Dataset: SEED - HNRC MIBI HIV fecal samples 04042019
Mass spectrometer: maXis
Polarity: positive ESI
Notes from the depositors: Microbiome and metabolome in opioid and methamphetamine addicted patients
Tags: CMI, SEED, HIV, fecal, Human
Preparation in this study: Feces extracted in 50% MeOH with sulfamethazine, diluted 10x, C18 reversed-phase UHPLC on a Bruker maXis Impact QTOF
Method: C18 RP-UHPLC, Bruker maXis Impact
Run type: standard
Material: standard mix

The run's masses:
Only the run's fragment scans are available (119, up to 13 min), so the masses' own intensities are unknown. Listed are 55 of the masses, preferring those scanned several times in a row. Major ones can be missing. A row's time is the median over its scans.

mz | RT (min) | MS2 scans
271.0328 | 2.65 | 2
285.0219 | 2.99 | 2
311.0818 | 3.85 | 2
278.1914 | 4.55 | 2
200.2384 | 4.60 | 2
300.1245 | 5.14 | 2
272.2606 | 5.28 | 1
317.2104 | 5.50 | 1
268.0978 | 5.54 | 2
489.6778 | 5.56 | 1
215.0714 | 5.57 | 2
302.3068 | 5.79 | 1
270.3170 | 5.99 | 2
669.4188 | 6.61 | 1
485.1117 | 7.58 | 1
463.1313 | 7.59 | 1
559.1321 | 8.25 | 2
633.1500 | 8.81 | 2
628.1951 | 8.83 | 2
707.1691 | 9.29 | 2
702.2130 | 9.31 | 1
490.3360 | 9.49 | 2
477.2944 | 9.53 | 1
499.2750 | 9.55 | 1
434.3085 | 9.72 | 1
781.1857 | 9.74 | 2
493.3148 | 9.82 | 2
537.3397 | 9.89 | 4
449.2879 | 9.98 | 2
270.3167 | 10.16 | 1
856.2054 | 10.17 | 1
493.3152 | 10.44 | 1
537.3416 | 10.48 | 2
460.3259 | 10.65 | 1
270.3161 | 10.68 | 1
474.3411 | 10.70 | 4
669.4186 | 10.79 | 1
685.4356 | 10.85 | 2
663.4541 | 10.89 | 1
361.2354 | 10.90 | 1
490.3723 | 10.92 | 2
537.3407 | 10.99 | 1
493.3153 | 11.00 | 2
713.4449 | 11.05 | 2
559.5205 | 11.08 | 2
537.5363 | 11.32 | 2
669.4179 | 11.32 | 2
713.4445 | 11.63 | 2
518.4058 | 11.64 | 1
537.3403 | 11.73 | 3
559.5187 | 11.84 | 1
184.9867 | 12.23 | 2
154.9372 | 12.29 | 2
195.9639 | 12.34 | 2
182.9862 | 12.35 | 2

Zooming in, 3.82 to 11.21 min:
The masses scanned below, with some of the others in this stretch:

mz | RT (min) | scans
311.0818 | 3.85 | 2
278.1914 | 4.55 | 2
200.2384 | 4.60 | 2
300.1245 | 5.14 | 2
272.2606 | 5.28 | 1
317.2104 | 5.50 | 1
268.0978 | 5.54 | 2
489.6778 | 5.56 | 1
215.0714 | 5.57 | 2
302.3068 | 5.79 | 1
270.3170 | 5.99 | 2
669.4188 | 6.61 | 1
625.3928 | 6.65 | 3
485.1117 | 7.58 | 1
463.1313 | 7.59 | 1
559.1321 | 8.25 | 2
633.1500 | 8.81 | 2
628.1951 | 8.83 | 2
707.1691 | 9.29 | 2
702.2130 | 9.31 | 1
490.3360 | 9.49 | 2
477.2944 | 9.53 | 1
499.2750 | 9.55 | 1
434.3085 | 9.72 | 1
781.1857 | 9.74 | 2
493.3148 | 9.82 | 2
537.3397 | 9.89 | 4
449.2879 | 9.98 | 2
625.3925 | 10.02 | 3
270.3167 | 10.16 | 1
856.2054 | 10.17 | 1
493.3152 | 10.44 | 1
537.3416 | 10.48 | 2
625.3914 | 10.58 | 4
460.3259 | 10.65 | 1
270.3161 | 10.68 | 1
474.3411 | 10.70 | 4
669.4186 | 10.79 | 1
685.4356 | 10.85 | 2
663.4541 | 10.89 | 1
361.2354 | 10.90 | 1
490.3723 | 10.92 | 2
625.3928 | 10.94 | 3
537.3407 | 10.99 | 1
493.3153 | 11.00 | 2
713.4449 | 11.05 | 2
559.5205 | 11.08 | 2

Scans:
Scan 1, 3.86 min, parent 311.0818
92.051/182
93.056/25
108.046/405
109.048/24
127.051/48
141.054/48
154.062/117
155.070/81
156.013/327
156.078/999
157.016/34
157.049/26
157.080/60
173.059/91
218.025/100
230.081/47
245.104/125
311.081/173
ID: [M+H]+ of C12H14N4O4S, probably Sulfadimethoxine, COc1cc(NS(=O)(=O)c2ccc(N)cc2)nc(OC)n1. Class: Benzene and substituted derivatives.
Peak formulas, by exact mass:
127.051 C5H7N2O2+ (C7H8N2O2S lost)
141.054 C7H9O3+ (C5H6N4OS lost)
155.070 C8H11O3+ (C4H4N4OS lost)
156.013 C6H6NO2S+ (*S(=O)(=O)c1ccc(N)cc1)
245.104 C12H13N4O2+ (H2O2S lost)
311.081 C12H15N4O4S+ (precursor)
Possible structures for C12H14N4O4S [M+H]+ (probability):
Sulfadimethoxine, COc1cc(NS(=O)(=O)c2ccc(N)cc2)nc(OC)n1: 79%
sulphamoprine, COc1cc(OC)nc(NS(=O)(=O)c2ccc(N)cc2)n1: 9%
Sulfadoxine, COc1ncnc(NS(=O)(=O)c2ccc(N)cc2)c1OC: 5%
something else: 7%

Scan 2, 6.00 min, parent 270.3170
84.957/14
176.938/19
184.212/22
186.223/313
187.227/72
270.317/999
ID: Best ion formula, uncertain: C18H40N+. Class: Organonitrogen compounds. A better scan would help confirm this.
Peak formulas, by exact mass:
186.223 C12H28N+ (C6H12 lost)
270.317 C18H40N+ (precursor)

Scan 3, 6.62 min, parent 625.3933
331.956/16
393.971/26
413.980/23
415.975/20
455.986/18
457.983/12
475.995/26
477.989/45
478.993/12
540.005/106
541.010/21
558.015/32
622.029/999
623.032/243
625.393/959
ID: Ion formula C32H58NaO10+; adduct and structure open. This ion alone may not settle the call. Much of the strong signal is not assigned to this ion.

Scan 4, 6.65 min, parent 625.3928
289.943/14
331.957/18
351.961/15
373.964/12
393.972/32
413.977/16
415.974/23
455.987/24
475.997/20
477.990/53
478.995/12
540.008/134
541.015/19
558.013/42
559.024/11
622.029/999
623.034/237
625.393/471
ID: Ion formula C32H58NaO10+; adduct and structure open. This ion alone may not settle the call. Much of the strong signal is not assigned to this ion.

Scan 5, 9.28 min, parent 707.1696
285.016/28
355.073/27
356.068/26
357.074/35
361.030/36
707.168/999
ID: Likely siloxane background ion. A better scan would help confirm this.

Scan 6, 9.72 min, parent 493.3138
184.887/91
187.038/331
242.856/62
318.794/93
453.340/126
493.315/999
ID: Ion formula C26H46NaO7+; adduct and structure open. This ion alone may not settle the call.

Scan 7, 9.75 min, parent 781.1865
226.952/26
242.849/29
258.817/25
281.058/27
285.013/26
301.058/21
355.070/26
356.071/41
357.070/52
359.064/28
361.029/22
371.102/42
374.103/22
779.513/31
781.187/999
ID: Likely siloxane background ion. A better scan would help confirm this.

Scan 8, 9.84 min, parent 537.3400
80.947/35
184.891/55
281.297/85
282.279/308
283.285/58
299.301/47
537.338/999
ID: Best ion formula, uncertain: C28H50NaO8+. This ion alone may not settle the call.

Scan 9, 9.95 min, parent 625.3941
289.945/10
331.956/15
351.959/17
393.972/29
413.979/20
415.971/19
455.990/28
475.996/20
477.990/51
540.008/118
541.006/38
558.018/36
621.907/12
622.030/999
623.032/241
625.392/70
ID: Ion formula C32H58NaO10+; adduct and structure open. This ion alone may not settle the call. Much of the strong signal is not assigned to this ion.

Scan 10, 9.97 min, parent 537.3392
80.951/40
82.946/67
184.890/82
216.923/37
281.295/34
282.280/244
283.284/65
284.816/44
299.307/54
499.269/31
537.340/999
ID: Ion formula C28H50NaO8+; adduct and structure open. This ion alone may not settle the call.

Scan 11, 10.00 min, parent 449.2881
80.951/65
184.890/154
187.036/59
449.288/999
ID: Ion formula C24H42NaO6+; adduct and structure open. This ion alone may not settle the call.

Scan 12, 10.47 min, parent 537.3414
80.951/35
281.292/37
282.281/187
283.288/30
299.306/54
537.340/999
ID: Ion formula C28H50NaO8+; adduct and structure open. This ion alone may not settle the call.

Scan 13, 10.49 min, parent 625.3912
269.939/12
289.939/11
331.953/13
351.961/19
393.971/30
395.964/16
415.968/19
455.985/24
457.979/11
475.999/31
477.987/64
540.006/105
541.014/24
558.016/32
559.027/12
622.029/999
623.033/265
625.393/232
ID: Ion formula C32H58NaO10+; adduct and structure open. This ion alone may not settle the call. Much of the strong signal is not assigned to this ion.

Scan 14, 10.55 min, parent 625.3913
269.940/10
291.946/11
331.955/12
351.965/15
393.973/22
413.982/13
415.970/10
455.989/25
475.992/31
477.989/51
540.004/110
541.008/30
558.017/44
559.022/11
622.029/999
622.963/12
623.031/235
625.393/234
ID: Ion formula C32H58NaO10+; adduct and structure open. This ion alone may not settle the call. Much of the strong signal is not assigned to this ion.

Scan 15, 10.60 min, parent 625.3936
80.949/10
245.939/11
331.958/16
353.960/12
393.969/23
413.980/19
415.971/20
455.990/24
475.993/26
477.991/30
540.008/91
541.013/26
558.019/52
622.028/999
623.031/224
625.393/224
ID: Ion formula C32H58NaO10+; adduct and structure open. This ion alone may not settle the call. Much of the strong signal is not assigned to this ion.

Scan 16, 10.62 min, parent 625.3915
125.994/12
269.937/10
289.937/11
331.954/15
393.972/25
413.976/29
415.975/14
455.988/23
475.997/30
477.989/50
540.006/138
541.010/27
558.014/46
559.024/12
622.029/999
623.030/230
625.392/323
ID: Ion formula C32H58NaO10+; adduct and structure open. This ion alone may not settle the call. Much of the strong signal is not assigned to this ion.

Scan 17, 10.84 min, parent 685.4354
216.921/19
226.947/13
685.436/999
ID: Ion formula C42H63NaO4P+; adduct and structure open. This ion alone may not settle the call.

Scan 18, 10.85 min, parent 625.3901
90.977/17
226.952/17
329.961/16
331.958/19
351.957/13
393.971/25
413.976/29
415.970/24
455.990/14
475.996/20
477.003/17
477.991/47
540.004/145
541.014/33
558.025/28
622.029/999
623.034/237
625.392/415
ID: Ion formula C32H58NaO10+; adduct and structure open. This ion alone may not settle the call. Much of the strong signal is not assigned to this ion.

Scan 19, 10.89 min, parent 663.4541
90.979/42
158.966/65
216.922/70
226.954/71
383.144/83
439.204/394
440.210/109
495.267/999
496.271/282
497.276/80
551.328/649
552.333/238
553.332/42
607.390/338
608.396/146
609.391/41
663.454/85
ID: [M+H]+ of Tris(2,4-di-tert-butylphenyl)phosphate (C42H63O4P); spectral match. CC(C)(C)c1ccc(OP(=O)(Oc2ccc(C(C)(C)C)cc2C(C)(C)C)Oc2ccc(C(C)(C)C)cc2C(C)(C)C)c(C(C)(C)C)c1. (Organic acids and derivatives > Organic phosphoric acids and derivatives).
Peak formulas, by exact mass:
439.204 C26H32O4P+
495.267 C30H40O4P+ (C12H24 lost)
551.328 C34H48O4P+ (C8H16 lost)
607.390 C38H56O4P+ (C4H8 lost)
663.454 C42H64O4P+ (precursor)

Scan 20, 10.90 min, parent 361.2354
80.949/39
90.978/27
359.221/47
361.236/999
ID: Best ion formula, uncertain: C20H34NaO4+.

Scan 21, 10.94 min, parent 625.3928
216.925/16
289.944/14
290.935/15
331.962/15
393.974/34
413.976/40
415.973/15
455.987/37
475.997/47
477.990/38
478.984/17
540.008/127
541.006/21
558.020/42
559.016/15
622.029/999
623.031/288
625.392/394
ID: Ion formula C32H58NaO10+; adduct and structure open. This ion alone may not settle the call. Much of the strong signal is not assigned to this ion.

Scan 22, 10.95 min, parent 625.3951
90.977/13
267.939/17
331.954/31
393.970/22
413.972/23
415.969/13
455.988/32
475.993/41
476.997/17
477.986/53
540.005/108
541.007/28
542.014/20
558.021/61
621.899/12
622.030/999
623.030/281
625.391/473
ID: Ion formula C32H58NaO10+; adduct and structure open. This ion alone may not settle the call. Much of the strong signal is not assigned to this ion.

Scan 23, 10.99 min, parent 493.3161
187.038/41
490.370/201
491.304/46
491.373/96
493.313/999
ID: Best ion formula, uncertain: C26H46NaO7+. This ion alone may not settle the call.

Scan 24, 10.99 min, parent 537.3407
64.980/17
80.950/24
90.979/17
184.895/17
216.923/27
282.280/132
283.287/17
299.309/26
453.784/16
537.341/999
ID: Ion formula C28H50NaO8+; adduct and structure open. This ion alone may not settle the call.

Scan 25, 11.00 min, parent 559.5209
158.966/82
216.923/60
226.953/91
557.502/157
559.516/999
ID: Ion formula C34H68N2NaO2+; adduct and structure open. This ion alone may not settle the call.

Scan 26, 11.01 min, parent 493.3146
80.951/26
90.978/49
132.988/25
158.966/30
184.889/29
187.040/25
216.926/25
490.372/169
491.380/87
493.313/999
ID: Ion formula C26H46NaO7+; adduct and structure open. This ion alone may not settle the call.

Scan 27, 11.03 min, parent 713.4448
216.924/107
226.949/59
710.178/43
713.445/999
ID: Best ion formula, uncertain: C36H66NaO12+. This ion alone may not settle the call.

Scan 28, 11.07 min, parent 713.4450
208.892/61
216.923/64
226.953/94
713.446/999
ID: Best ion formula, uncertain: C36H66NaO12+. This ion alone may not settle the call.

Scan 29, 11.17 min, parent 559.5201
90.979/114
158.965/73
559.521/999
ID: Likely inorganic or metal-containing ion. A better scan would help confirm this.

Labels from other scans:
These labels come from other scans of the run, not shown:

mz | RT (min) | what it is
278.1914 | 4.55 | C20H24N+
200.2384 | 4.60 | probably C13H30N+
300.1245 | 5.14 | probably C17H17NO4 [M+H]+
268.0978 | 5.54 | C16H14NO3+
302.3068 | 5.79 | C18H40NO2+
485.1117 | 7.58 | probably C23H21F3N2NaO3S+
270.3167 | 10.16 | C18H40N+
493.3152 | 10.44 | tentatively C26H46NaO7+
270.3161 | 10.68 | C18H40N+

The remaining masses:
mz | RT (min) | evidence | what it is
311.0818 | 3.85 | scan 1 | likely Sulfadimethoxine, C12H14N4O4S [M+H]+, often an added standard
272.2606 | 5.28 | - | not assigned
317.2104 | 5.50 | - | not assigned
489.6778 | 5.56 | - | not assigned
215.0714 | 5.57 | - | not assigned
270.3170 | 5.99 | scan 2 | tentatively C18H40N+
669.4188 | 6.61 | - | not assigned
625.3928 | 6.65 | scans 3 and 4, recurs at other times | probably C32H58NaO10+ (the spectrum may be mixed) (perhaps background, or a peak's tail)
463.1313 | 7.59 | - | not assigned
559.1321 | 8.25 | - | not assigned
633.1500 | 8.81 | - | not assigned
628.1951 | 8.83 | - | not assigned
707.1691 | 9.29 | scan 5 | probably a siloxane background ion
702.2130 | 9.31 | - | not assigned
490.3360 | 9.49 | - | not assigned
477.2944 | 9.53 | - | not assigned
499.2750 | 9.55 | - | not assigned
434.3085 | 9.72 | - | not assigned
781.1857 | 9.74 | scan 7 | probably a siloxane background ion
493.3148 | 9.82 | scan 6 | probably C26H46NaO7+
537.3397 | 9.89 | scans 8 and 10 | tentatively C28H50NaO8+
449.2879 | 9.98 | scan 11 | probably C24H42NaO6+
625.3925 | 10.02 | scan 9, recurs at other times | probably C32H58NaO10+ (the spectrum may be mixed) (perhaps background, or a peak's tail)
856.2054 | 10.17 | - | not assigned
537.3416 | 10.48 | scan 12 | probably C28H50NaO8+
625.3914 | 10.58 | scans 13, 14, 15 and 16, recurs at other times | probably C32H58NaO10+ (the spectrum may be mixed) (perhaps background, or a peak's tail)
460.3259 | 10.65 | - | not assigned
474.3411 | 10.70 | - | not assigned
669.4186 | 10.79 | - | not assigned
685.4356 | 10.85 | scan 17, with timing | probably [M+Na]+ of the molecule that gives 663.4541 (putatively Tris(2,4-di-tert-butylphenyl)phosphate), usually a lab contaminant
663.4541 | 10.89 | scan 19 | putatively Tris(2,4-di-tert-butylphenyl)phosphate, C42H63O4P [M+H]+, usually a lab contaminant
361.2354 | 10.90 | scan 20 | tentatively C20H34NaO4+
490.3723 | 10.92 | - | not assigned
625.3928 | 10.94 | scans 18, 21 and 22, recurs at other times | probably C32H58NaO10+ (the spectrum may be mixed) (perhaps background, or a peak's tail)
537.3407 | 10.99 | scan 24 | probably C28H50NaO8+
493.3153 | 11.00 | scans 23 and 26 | tentatively C26H46NaO7+
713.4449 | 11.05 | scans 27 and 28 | tentatively C36H66NaO12+
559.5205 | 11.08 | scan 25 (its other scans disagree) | probably C34H68N2NaO2+

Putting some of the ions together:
- At 10.89 min, 2 masses probably come from one molecule, putatively Tris(2,4-di-tert-butylphenyl)phosphate (C42H63O4P), usually a lab contaminant: 663.4541 [M+H]+ and 685.4356 [M+Na]+.